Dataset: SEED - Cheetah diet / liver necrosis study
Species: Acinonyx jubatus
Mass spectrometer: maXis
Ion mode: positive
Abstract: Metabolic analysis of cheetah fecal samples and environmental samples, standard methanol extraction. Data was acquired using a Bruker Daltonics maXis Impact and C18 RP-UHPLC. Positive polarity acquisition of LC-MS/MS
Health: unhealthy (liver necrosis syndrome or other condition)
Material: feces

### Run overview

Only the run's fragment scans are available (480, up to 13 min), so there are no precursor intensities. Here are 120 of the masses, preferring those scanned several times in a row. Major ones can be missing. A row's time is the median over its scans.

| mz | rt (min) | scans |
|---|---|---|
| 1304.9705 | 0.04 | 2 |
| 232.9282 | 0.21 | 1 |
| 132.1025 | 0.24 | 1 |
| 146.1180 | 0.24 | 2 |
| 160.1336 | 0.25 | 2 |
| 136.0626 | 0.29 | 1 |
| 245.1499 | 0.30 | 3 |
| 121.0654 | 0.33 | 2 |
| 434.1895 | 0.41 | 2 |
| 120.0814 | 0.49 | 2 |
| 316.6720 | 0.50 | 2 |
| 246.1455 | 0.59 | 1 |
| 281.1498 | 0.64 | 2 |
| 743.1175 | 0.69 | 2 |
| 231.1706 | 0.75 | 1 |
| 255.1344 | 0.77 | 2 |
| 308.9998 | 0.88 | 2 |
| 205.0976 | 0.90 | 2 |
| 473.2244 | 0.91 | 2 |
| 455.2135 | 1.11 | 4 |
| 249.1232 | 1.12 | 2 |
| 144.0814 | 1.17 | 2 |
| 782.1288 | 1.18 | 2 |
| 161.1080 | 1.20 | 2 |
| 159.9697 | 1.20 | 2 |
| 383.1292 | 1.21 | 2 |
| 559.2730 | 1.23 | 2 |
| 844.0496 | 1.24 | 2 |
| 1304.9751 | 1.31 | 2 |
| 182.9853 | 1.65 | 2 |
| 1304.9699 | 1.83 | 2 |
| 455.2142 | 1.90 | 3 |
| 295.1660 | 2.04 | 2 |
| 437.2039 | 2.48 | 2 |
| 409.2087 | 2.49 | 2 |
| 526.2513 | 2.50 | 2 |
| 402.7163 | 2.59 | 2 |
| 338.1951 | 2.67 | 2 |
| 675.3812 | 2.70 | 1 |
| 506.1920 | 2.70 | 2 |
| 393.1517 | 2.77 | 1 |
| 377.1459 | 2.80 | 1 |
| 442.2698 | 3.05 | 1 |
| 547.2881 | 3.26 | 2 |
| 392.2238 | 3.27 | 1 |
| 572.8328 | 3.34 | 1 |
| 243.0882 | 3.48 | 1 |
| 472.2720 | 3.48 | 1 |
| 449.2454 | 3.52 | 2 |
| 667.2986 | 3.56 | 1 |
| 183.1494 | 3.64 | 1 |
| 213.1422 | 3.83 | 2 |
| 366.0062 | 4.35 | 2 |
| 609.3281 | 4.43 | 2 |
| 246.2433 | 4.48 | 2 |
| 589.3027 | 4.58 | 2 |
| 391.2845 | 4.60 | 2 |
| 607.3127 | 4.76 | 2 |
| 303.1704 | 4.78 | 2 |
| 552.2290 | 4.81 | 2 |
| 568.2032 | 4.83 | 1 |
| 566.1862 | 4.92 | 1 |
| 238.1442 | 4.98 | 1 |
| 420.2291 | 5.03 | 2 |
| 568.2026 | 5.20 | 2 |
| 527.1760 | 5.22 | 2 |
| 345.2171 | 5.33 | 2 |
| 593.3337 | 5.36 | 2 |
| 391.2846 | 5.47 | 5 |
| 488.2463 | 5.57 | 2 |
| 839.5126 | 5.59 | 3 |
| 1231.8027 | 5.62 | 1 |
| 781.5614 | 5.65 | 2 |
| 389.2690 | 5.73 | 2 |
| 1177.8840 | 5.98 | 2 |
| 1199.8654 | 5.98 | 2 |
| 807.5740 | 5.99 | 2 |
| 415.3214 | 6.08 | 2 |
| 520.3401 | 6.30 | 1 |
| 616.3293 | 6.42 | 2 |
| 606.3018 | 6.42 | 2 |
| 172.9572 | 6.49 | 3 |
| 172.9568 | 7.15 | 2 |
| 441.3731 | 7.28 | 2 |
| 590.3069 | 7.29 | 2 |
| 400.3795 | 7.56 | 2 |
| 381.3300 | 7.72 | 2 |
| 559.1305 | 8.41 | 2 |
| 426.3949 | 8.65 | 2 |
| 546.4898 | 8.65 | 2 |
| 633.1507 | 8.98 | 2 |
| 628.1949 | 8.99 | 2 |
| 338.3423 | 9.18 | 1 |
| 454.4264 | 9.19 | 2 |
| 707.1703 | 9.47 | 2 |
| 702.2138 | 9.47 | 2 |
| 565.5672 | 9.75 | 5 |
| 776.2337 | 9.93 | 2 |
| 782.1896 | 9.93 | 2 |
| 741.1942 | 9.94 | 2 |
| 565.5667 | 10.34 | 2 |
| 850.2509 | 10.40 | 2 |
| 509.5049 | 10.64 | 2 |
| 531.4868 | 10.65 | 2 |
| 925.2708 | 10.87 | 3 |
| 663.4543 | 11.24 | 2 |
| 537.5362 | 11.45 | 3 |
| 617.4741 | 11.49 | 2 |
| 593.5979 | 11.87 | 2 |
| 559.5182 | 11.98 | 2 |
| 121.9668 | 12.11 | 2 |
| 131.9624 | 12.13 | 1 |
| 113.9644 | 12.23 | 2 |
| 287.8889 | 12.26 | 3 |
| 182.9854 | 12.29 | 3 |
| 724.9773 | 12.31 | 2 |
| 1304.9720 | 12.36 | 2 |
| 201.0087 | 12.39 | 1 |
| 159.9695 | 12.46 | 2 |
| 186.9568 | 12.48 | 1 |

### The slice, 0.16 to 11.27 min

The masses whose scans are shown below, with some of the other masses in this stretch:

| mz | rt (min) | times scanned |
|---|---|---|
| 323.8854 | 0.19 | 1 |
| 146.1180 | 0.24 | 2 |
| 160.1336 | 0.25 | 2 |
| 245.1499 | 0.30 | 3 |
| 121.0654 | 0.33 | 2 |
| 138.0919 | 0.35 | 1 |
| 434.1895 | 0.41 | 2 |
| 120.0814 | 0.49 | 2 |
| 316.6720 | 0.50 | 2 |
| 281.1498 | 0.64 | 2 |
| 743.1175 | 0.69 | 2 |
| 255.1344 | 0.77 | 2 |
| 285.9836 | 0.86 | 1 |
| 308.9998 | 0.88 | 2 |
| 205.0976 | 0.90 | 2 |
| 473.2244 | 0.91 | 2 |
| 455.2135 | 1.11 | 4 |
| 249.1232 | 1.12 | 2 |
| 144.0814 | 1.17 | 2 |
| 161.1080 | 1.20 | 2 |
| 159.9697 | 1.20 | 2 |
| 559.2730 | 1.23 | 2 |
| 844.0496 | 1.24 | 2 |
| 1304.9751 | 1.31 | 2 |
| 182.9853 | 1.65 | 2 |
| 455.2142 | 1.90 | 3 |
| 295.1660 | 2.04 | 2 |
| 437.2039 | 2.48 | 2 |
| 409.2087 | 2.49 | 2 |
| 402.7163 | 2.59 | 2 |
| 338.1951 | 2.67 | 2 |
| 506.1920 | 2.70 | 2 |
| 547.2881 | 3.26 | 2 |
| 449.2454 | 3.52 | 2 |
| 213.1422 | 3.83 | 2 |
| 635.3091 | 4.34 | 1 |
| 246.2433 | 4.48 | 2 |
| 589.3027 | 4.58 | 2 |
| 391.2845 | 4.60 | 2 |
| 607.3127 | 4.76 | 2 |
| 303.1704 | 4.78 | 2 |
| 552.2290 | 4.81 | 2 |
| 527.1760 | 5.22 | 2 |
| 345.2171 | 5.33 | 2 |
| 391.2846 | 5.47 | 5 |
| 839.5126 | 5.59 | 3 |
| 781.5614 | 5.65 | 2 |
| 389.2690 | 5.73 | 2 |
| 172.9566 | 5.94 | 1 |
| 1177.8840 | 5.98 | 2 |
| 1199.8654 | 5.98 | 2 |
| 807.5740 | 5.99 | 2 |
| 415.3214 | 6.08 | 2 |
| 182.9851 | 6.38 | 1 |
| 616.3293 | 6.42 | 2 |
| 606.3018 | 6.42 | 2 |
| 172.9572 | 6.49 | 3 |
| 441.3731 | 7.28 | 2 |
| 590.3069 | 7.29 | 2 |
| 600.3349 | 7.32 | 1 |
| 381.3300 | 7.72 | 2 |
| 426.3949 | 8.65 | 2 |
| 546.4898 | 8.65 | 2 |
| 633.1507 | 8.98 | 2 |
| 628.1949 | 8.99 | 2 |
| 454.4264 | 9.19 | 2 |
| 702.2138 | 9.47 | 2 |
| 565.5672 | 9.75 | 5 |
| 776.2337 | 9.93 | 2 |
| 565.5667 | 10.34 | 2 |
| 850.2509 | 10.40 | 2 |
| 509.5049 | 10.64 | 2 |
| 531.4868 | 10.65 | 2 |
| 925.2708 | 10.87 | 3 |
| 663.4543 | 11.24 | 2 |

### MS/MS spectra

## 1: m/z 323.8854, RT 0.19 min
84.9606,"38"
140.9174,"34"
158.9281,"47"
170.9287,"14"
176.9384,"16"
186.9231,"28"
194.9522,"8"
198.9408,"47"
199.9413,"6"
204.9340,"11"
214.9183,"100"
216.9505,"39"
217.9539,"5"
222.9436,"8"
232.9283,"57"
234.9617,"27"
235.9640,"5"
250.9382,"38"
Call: Reads as inorganic or metal-containing ion.

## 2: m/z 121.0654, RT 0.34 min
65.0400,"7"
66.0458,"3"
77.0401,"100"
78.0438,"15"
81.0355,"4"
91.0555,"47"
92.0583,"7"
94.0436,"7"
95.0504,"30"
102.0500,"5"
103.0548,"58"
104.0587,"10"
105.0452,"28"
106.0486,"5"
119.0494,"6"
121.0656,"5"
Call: Precursor ion composition C8H9O+; no structure assigned.
Peaks: 91.0555 C7H7+ loss of CH2O | 95.0504 C6H7O+ loss of C2H2 | 103.0548 C8H7+ loss of H2O | 121.0656 precursor

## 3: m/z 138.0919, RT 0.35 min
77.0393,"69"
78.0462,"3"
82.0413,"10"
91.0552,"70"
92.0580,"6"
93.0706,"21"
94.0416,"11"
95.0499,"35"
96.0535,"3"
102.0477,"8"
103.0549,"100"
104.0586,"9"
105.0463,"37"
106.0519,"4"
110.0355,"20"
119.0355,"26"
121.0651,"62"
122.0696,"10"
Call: C8H11NO, [M+H]+: Tyramine or an isomer (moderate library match). NCCc1ccc(O)cc1 The isomer m-Tyramine (NCCc1cccc(O)c1) fits about as well.
Peaks: 77.0393 C6H5+ loss of C2H7NO | 91.0552 C7H7+ loss of CH5NO | 93.0706 C7H9+ loss of CH3NO | 95.0499 C6H7O+ loss of C2H5N | 103.0549 C8H7+ loss of H2O + NH3 | 121.0651 C8H9O+ loss of NH3

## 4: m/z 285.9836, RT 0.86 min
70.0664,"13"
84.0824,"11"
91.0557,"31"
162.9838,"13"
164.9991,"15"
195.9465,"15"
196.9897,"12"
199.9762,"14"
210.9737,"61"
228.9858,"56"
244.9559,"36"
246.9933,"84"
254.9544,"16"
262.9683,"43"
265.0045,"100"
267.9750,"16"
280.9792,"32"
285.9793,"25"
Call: No confident formula. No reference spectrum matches.

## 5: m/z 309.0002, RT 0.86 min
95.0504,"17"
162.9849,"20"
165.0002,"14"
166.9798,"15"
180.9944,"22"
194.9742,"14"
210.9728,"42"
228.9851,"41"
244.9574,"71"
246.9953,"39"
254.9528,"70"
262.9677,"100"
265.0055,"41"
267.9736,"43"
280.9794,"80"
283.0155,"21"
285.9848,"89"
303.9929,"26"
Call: Reads as inorganic or metal-containing ion.

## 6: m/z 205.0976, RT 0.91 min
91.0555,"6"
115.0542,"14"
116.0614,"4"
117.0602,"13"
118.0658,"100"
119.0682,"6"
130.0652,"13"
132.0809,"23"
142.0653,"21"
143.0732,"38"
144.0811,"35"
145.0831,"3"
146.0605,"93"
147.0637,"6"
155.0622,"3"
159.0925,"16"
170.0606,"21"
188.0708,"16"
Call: Putatively Tryptophan (C11H12N2O2, [M+H]+): NC(Cc1c[nH]c2ccccc12)C(=O)O.
Peaks: 91.0555 C7H7+ | 115.0542 C9H7+ loss of C2H6N2O2 | 118.0658 C8H8N+ (piece *c1c[nH]c2ccccc12) | 130.0652 C9H8N+ indolylmethyl (quinolinium) | 132.0809 C9H10N+ (piece *Cc1c[nH]c2ccccc12) | 142.0653 C10H8N+ loss of CH5NO2 | 143.0732 C10H9N+• | 144.0811 C10H10N+ loss of CH3NO2 | 146.0605 C9H8NO+ loss of C2H5NO | 159.0925 C10H11N2+ tryptophan immonium | 170.0606 C11H8NO+ loss of H2O + NH3 | 188.0708 C11H10NO2+ loss of NH3

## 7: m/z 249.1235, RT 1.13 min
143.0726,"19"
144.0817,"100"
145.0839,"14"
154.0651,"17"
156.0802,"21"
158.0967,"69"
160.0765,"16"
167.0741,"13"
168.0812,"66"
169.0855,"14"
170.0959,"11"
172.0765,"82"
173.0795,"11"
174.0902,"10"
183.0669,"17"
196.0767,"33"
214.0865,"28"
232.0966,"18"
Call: Likely formula C13H16N2O3 ([M+H]+, ion C13H17N2O3+).
Peaks: 143.0726 C10H9N+• | 144.0817 C10H10N+ | 154.0651 C11H8N+ | 158.0967 C11H12N+ loss of C2H5NO3 | 160.0765 C10H10NO+ loss of C3H7NO2 | 167.0741 C12H9N+• | 168.0812 C12H10N+ | 172.0765 C11H10NO+ loss of C2H7NO2 | 196.0767 C13H10NO+ loss of 2 H2O + NH3 | 214.0865 C13H12NO2+ loss of H2O + NH3 | 232.0966 C13H14NO3+ loss of NH3
Ranked candidates for C13H16N2O3 [M+H]+: 2-amino-3-[2-(2-hydroxyethyl)-1H-indol-3-yl]propanoic acid, NC(Cc1c(CCO)[nH]c2ccccc12)C(=O)O, p=26% | NC(CC12COCC1Nc1ccccc12)C(=O)O, p=6% | NC(CC12CCOC1Nc1ccccc12)C(=O)O, p=4% | NC(CC12OCCC1Nc1ccccc12)C(=O)O, p=4% | none of these, p=60%

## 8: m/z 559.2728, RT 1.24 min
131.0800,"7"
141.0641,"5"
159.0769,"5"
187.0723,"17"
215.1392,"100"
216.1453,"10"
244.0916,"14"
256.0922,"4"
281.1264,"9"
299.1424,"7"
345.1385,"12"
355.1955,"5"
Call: Likely formula C23H38N6O10 ([M+H]+, ion C23H39N6O10+).
Peaks: 159.0769 C6H11N2O3+ | 187.0723 C7H11N2O4+ | 215.1392 C10H19N2O3+ | 281.1264 C12H17N4O4+ | 345.1385 C8H21N6O9+ | 355.1955 C11H27N6O7+

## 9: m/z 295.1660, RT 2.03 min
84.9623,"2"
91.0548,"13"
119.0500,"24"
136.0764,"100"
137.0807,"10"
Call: H-Tyr-Leu-OH, C15H22N2O4, [M+H]+, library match (level 2). SMILES CC(C)CC(NC(=O)C(N)Cc1ccc(O)cc1)C(=O)O The spectrum does not separate it from H-Tyr-Ile-OH (CCC(C)C(NC(=O)C(N)Cc1ccc(O)cc1)C(=O)O).
Peaks: 91.0548 C7H7+ | 119.0500 C8H7O+ | 136.0764 C8H10NO+

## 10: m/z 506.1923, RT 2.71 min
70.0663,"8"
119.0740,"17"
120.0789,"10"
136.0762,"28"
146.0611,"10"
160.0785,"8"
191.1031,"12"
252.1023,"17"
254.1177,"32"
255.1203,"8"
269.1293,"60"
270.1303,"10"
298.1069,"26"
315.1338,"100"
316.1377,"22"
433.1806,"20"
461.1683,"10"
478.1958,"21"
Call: Likely formula C27H27N3O7 ([M+H]+, ion C27H28N3O7+).
Peaks: 70.0663 C4H8N+ | 119.0740 C8H9N+• | 136.0762 C8H10NO+ | 146.0611 C9H8NO+ | 191.1031 C7H15N2O4+ | 252.1023 C16H14NO2+ | 254.1177 C16H16NO2+ | 269.1293 C16H17N2O2+ | 298.1069 C14H18O7+• | 315.1338 C17H19N2O4+
Ranked candidates for C27H27N3O7 [M+H]+: NC1Cc2ccc(O)c(c2)Oc2ccc(cc2)CC(C(=O)O)NC(=O)C(Cc2ccc(O)cc2)NC1=O (in silico), p=14% | NC1Cc2ccc(cc2)Oc2cc(ccc2O)CC(C(=O)O)N=C(O)C(Cc2ccc(O)cc2)N=C1O (in silico), p=3% | none of these, p=83%

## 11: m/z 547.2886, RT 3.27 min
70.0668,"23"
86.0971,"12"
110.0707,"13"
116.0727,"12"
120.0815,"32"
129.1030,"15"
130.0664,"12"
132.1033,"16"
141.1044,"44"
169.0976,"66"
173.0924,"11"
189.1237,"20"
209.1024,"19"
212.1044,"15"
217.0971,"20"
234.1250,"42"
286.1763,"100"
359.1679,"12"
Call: Likely formula C26H38N6O7 ([M+H]+, ion C26H39N6O7+).
Peaks: 86.0971 C5H12N+ | 120.0815 C8H10N+ | 129.1030 C6H13N2O+ | 130.0664 C9H8N+ | 132.1033 C6H14NO2+ | 169.0976 C8H13N2O2+ | 173.0924 C7H13N2O3+ | 189.1237 C8H17N2O3+ | 209.1024 C8H17O6+ | 212.1044 C9H14N3O3+ | 217.0971 C12H13N2O2+ | 234.1250 C12H16N3O2+ | 286.1763 C13H24N3O4+ | 359.1679 C13H23N6O6+
Ranked candidates for C26H38N6O7 [M+H]+: CC(NC(=O)C1CCCN1C(=O)C(Cc1ccccc1)NC(=O)C(N)CC(N)=O)C(=O)NC(C(=O)O)C(C)C (in silico), p=17% | CC(C)CC(NC(=O)CNC(=O)C1CCCN1C(=O)C(Cc1ccccc1)NC(=O)C(N)CC(N)=O)C(=O)O (in silico), p=3% | none of these, p=80%

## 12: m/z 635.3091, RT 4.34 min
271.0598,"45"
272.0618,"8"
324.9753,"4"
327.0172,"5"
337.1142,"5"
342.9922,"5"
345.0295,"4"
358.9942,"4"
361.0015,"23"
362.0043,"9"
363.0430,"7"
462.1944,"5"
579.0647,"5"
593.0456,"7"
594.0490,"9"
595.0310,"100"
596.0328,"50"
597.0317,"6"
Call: Composition C34H43N4O8+; not identified further. A better scan would help confirm this. Some main peaks are unassigned, so the spectrum may be mixed.

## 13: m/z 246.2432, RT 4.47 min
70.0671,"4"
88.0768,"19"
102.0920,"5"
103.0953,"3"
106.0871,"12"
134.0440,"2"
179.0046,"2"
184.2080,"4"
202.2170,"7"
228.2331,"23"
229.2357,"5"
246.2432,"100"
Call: Composition C14H32NO2+; not identified further.
Peaks: 202.2170 C12H28NO+ loss of C2H4O | 228.2331 C14H30NO+ loss of H2O | 246.2432 precursor

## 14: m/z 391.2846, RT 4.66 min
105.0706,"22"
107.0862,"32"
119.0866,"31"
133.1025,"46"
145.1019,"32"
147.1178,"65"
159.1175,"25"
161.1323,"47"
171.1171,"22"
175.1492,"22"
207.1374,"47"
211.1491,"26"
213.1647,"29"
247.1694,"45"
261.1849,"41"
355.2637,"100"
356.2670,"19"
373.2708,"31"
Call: C24H40O5, seen as [M+H-H2O]+. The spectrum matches cholic acid, CC(CCC(=O)O)C1CCC2C3C(O)CC4CC(O)CCC4(C)C3CC(O)C12C (MSI level 2).
Peaks: 105.0706 C8H9+ | 107.0862 C8H11+ | 119.0866 C9H11+ | 133.1025 C10H13+ | 145.1019 C11H13+ | 147.1178 C11H15+ | 159.1175 C12H15+ | 161.1323 C12H17+ | 171.1171 C13H15+ | 175.1492 C13H19+ | 211.1491 C16H19+ | 213.1647 C16H21+ | 247.1694 C16H23O2+ | 261.1849 C17H25O2+ | 355.2637 C24H35O2+ loss of 2 H2O

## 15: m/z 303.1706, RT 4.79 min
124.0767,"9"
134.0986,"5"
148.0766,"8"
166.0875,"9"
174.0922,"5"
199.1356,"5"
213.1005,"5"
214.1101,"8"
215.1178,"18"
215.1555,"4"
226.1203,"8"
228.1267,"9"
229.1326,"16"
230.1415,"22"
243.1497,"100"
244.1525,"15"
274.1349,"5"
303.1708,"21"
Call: Composition C17H23N2O3+; not identified further. Likely class: Tetrapyrroles and derivatives.
Peaks: 124.0767 C7H10NO+ | 148.0766 C9H10NO+ | 166.0875 C9H12NO2+ | 174.0922 C11H12NO+ | 215.1178 C13H15N2O+ loss of C4H8O2 | 215.1555 C14H19N2+ loss of C3H4O3 | 230.1415 C14H18N2O+• | 243.1497 C15H19N2O+ loss of C2H4O2 | 303.1708 precursor

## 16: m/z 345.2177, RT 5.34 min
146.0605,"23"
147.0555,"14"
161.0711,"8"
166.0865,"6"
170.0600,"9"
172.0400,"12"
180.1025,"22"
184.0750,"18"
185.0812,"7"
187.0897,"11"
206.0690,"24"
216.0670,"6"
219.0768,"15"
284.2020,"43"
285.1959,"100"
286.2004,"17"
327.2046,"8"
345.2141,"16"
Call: Likely formula C20H28N2O3 ([M+H]+, ion C20H29N2O3+).
Peaks: 146.0605 C9H8NO+ | 147.0555 C8H7N2O+ | 161.0711 C9H9N2O+ | 166.0865 C9H12NO2+ | 170.0600 C11H8NO+ | 172.0400 C10H6NO2+ | 180.1025 C10H14NO2+ | 206.0690 C10H10N2O3+• | 216.0670 C12H10NO3+ | 219.0768 C11H11N2O3+ | 284.2020 C19H26NO+ loss of CH3NO2 | 285.1959 C18H25N2O+ loss of C2H4O2

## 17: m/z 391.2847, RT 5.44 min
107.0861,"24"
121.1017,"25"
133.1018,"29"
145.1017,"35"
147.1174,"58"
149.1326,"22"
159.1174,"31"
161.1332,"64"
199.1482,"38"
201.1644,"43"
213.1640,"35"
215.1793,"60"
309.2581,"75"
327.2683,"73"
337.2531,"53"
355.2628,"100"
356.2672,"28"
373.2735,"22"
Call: [M+H]+, C24H38O4, CC(CCC(=O)O)C1CCC2C3CCC4CC(O)CCC4(C)C3CC(=O)C12C, 12-Ketolithocholic acid [level 2].
Peaks: 107.0861 C8H11+ | 121.1017 C9H13+ | 133.1018 C10H13+ | 145.1017 C11H13+ | 147.1174 C11H15+ | 149.1326 C11H17+ | 159.1174 C12H15+ | 161.1332 C12H17+ | 199.1482 C15H19+ | 201.1644 C15H21+ | 213.1640 C16H21+ | 215.1793 C16H23+ | 309.2581 C23H33+ | 327.2683 C23H35O+ loss of CH2O2 + H2O | 337.2531 C24H33O+ loss of 3 H2O | 355.2628 C24H35O2+ loss of 2 H2O | 373.2735 C24H37O3+ loss of H2O

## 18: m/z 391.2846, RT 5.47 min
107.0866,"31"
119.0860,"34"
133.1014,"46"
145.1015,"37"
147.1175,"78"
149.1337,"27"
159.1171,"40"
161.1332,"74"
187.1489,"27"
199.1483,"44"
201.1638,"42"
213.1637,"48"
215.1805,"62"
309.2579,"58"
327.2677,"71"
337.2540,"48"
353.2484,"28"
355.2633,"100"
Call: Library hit: 12-Ketolithocholic acid; C24H38O4; [M+H]+; CC(CCC(=O)O)C1CCC2C3CCC4CC(O)CCC4(C)C3CC(=O)C12C.
Peaks: 107.0866 C8H11+ | 119.0860 C9H11+ | 133.1014 C10H13+ | 145.1015 C11H13+ | 147.1175 C11H15+ | 149.1337 C11H17+ | 159.1171 C12H15+ | 161.1332 C12H17+ | 187.1489 C14H19+ | 199.1483 C15H19+ | 201.1638 C15H21+ | 213.1637 C16H21+ | 215.1805 C16H23+ | 309.2579 C23H33+ | 327.2677 C23H35O+ loss of CH2O2 + H2O | 337.2540 C24H33O+ loss of 3 H2O | 355.2633 C24H35O2+ loss of 2 H2O

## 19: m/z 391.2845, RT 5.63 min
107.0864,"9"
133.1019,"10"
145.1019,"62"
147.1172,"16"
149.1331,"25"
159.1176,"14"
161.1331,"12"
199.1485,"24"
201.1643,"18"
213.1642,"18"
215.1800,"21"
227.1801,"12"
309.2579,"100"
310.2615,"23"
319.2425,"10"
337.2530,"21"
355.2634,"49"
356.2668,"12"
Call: Level 2: 12-Ketolithocholic acid | C24H38O4 | [M+H]+ | CC(CCC(=O)O)C1CCC2C3CCC4CC(O)CCC4(C)C3CC(=O)C12C.
Peaks: 107.0864 C8H11+ | 133.1019 C10H13+ | 145.1019 C11H13+ | 147.1172 C11H15+ | 149.1331 C11H17+ | 159.1176 C12H15+ | 161.1331 C12H17+ | 199.1485 C15H19+ | 201.1643 C15H21+ | 213.1642 C16H21+ | 215.1800 C16H23+ | 227.1801 C17H23+ | 309.2579 C23H33+ | 319.2425 C24H31+ | 337.2530 C24H33O+ loss of 3 H2O | 355.2634 C24H35O2+ loss of 2 H2O

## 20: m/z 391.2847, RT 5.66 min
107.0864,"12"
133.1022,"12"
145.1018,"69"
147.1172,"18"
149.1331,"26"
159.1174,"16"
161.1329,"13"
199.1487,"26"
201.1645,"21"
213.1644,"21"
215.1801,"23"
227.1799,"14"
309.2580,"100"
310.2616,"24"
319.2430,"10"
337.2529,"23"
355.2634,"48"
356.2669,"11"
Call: Neutral formula C24H38O4 ([M+H]+); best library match 12-Ketolithocholic acid, SMILES CC(CCC(=O)O)C1CCC2C3CCC4CC(O)CCC4(C)C3CC(=O)C12C.
Peaks: 107.0864 C8H11+ | 133.1022 C10H13+ | 145.1018 C11H13+ | 147.1172 C11H15+ | 149.1331 C11H17+ | 159.1174 C12H15+ | 161.1329 C12H17+ | 199.1487 C15H19+ | 201.1645 C15H21+ | 213.1644 C16H21+ | 215.1801 C16H23+ | 227.1799 C17H23+ | 309.2580 C23H33+ | 319.2430 C24H31+ | 337.2529 C24H33O+ loss of 3 H2O | 355.2634 C24H35O2+ loss of 2 H2O

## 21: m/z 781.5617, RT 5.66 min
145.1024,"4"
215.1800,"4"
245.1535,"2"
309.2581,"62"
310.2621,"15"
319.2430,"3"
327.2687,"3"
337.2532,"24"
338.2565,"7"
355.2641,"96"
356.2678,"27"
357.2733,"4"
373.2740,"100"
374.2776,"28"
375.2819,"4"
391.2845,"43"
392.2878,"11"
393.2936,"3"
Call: Composition C48H77O8+; not identified further.
Peaks: 145.1024 C11H13+ | 215.1800 C16H23+ | 309.2581 C23H33+ | 337.2532 C24H33O+ | 355.2641 C24H35O2+ | 373.2740 C24H37O3+ | 391.2845 C24H39O4+

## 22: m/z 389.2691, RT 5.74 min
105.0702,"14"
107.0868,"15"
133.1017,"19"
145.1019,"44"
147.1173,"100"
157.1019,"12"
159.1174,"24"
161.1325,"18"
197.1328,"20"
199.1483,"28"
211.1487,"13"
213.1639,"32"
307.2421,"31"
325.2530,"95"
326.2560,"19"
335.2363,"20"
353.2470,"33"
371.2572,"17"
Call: Composition C24H37O4+; not identified further.
Peaks: 105.0702 C8H9+ | 107.0868 C8H11+ | 133.1017 C10H13+ | 145.1019 C11H13+ | 147.1173 C11H15+ | 157.1019 C12H13+ | 159.1174 C12H15+ | 161.1325 C12H17+ | 197.1328 C15H17+ | 199.1483 C15H19+ | 211.1487 C16H19+ | 213.1639 C16H21+ | 307.2421 C23H31+ | 325.2530 C23H33O+ loss of CH2O2 + H2O | 353.2470 C24H33O2+ loss of 2 H2O

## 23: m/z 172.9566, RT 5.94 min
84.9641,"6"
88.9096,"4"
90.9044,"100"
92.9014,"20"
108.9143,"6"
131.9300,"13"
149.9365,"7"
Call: Reads as inorganic or metal-containing ion.

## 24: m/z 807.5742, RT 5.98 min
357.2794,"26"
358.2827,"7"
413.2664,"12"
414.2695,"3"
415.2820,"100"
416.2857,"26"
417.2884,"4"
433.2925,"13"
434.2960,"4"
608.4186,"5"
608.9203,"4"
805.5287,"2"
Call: Composition C48H80NaO8+; not identified further.
Peaks: 413.2664 C24H38NaO4+ | 415.2820 C24H40NaO4+

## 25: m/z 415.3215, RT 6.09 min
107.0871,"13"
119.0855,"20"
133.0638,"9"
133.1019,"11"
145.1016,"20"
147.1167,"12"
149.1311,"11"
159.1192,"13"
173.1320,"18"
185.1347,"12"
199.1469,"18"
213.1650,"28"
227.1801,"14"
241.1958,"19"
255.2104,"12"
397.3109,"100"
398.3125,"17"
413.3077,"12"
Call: Composition C27H43O3+; not identified further.
Peaks: 119.0855 C9H11+ | 133.1019 C10H13+ | 145.1016 C11H13+ | 147.1167 C11H15+ | 213.1650 C16H21+ | 227.1801 C17H23+ | 241.1958 C18H25+ | 255.2104 C19H27+ | 397.3109 C27H41O2+ loss of H2O

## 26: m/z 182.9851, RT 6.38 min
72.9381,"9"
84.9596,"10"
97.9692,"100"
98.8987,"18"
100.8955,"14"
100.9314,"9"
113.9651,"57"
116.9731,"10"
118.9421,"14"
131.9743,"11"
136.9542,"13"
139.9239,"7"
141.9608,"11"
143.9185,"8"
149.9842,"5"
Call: Reads as inorganic or metal-containing ion.

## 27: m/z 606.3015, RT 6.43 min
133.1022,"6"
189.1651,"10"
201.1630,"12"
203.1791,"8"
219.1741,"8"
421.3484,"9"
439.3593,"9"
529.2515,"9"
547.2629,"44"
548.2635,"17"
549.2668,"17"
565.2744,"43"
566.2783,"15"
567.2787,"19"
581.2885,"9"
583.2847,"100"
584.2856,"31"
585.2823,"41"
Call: By mass alone: 133.1022 C10H13+. No confident formula. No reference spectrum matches.

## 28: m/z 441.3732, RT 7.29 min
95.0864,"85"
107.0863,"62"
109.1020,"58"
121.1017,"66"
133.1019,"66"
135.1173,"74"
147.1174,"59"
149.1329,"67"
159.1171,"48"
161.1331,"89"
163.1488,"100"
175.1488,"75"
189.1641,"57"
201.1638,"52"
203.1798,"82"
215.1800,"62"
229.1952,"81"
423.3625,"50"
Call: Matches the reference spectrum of Soyaspongenol C. Formula C30H48O2, ion [M+H]+, structure CC12CCC(O)C(C)(CO)C1CCC1(C)C2CC=C2C3CC(C)(C)C=CC3(C)CCC21C.
Peaks: 95.0864 C7H11+ | 107.0863 C8H11+ | 109.1020 C8H13+ | 121.1017 C9H13+ | 133.1019 C10H13+ | 135.1173 C10H15+ | 147.1174 C11H15+ | 149.1329 C11H17+ | 159.1171 C12H15+ | 161.1331 C12H17+ | 163.1488 C12H19+ | 175.1488 C13H19+ | 189.1641 C14H21+ | 201.1638 C15H21+ | 203.1798 C15H23+ | 215.1800 C16H23+ | 229.1952 C17H25+ | 423.3625 C30H47O+ loss of H2O

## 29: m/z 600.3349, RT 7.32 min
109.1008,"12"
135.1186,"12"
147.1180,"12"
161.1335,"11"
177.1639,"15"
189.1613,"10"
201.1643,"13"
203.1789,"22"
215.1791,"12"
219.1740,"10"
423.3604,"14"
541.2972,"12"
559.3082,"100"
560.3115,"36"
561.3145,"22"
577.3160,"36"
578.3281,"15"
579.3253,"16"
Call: By mass alone: 161.1335 C12H17+, 147.1180 C11H15+, 109.1008 C8H13+. No confident formula. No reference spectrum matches.

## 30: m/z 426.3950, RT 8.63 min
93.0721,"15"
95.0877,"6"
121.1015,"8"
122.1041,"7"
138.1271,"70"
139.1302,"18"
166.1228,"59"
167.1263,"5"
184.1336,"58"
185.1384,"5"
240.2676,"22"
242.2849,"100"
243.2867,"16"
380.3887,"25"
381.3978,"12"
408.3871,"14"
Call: Likely formula C26H51NO3 ([M+H]+, ion C26H52NO3+). Likely class: Fatty Acyls.
Peaks: 121.1015 C9H13+ | 166.1228 C10H16NO+ | 184.1336 C10H18NO2+ | 242.2849 C16H36N+ | 380.3887 C25H50NO+ loss of CH2O2 | 408.3871 C26H50NO2+ loss of H2O
Ranked candidates for C26H51NO3 [M+H]+: CCCCCCCCCCCCCCCCNC(=O)CCCCCCCCC(=O)O (in silico), p=18% | none of these, p=82%

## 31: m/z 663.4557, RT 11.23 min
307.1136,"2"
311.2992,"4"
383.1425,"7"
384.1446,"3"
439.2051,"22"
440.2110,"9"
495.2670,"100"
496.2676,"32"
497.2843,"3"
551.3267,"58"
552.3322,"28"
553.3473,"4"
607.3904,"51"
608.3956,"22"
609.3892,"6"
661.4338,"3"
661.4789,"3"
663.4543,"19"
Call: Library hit: Tris(2,4-di-tert-butylphenyl)phosphate; C42H63O4P; [M+H]+; CC(C)(C)c1ccc(OP(=O)(Oc2ccc(C(C)(C)C)cc2C(C)(C)C)Oc2ccc(C(C)(C)C)cc2C(C)(C)C)c(C(C)(C)C)c1.
Peaks: 383.1425 C22H24O4P+ | 439.2051 C26H32O4P+ | 495.2670 C30H40O4P+ | 607.3904 C38H56O4P+ loss of C4H8 | 663.4543 precursor

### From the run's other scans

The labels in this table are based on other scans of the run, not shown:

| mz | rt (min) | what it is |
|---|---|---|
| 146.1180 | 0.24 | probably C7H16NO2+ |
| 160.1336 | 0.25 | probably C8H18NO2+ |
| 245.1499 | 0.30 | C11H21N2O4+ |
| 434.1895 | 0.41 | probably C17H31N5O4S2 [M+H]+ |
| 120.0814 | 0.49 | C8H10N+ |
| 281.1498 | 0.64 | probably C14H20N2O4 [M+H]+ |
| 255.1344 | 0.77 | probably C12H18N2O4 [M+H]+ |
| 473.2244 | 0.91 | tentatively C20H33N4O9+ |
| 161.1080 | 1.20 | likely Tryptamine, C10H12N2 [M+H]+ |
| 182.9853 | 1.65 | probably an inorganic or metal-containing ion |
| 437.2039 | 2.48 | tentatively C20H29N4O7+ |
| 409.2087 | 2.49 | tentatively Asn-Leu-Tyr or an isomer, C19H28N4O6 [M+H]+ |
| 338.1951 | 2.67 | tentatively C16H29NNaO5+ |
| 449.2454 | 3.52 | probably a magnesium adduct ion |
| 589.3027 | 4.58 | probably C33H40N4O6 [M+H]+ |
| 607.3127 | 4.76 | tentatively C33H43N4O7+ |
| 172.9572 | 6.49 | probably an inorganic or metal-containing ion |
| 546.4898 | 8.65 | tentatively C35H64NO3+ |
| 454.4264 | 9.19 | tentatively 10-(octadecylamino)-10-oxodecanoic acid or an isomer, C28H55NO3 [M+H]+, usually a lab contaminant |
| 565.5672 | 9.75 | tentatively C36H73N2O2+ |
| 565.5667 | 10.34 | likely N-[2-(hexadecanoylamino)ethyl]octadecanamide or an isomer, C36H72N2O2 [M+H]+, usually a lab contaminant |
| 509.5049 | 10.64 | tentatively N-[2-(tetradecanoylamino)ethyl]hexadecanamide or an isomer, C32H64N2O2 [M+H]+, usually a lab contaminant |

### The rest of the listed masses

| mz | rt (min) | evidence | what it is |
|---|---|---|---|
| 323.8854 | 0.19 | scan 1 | probably an inorganic or metal-containing ion |
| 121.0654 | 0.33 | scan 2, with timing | probably [M+H-NH3]+ of the molecule that gives 138.0919 (tentatively Tyramine or an isomer) |
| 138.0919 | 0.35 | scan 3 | tentatively Tyramine or an isomer, C8H11NO [M+H]+ |
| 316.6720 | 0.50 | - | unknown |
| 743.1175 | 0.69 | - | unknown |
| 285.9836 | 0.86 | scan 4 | unknown |
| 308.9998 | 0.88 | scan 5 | probably an inorganic or metal-containing ion |
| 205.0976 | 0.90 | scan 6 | putatively Tryptophan, C11H12N2O2 [M+H]+ |
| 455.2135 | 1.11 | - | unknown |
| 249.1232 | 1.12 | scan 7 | probably C13H16N2O3 [M+H]+ |
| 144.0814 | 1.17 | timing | probably [M+H-NH3]+ of the molecule that gives 161.1080 (likely Tryptamine) |
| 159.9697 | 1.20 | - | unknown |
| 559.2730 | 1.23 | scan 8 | probably C23H38N6O10 [M+H]+ |
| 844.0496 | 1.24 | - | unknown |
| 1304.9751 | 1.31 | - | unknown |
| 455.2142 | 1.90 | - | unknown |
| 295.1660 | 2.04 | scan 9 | putatively H-Tyr-Leu-OH or an isomer, C15H22N2O4 [M+H]+ |
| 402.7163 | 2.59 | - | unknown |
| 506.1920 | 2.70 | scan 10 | probably C27H27N3O7 [M+H]+ |
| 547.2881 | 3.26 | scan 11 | probably C26H38N6O7 [M+H]+ |
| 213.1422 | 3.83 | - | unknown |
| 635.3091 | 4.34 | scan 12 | probably C34H43N4O8+ (the spectrum may be mixed) |
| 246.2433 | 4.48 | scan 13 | C14H32NO2+ |
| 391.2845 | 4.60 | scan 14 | putatively cholic acid, C24H40O5 [M+H-H2O]+ |
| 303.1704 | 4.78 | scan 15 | C17H23N2O3+ |
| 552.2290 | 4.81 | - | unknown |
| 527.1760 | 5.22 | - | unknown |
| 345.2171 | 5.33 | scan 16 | probably C20H28N2O3 [M+H]+ |
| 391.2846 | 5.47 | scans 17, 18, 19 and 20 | putatively 12-Ketolithocholic acid, C24H38O4 [M+H]+ |
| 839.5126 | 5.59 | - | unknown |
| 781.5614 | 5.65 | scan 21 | C48H77O8+ |
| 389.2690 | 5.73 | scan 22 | C24H37O4+ |
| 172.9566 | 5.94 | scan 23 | probably an inorganic or metal-containing ion |
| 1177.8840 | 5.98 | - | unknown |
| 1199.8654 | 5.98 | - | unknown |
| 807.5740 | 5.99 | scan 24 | C48H80NaO8+ |
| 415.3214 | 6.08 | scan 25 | C27H43O3+ |
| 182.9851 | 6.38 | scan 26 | probably an inorganic or metal-containing ion |
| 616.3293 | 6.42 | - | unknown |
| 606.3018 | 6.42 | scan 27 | unknown |
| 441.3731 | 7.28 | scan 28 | putatively Soyaspongenol C, C30H48O2 [M+H]+ |
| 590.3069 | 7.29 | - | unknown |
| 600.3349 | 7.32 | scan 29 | unknown |
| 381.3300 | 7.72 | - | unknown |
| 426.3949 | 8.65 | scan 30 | probably C26H51NO3 [M+H]+ |
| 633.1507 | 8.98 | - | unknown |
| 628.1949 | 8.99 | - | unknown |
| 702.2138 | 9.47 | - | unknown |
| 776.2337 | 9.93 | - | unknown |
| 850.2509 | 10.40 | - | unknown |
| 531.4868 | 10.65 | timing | probably [M+Na]+ of the molecule that gives 509.5049 (C32H64N2O2), usually a lab contaminant |
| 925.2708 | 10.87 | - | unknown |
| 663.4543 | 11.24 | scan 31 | putatively Tris(2,4-di-tert-butylphenyl)phosphate, C42H63O4P [M+H]+, usually a lab contaminant |

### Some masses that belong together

- At 0.35 min, 2 masses probably come from one molecule, tentatively Tyramine or an isomer (C8H11NO): 138.0919 [M+H]+ and 121.0654 [M+H-NH3]+.
- At 1.20 min, 2 masses probably come from one molecule, likely Tryptamine (C10H12N2): 161.1080 [M+H]+ and 144.0814 [M+H-NH3]+.
- At 10.64 min, 2 masses probably come from one molecule, tentatively N-[2-(tetradecanoylamino)ethyl]hexadecanamide or an isomer (C32H64N2O2), usually a lab contaminant: 509.5049 [M+H]+ and 531.4868 [M+Na]+.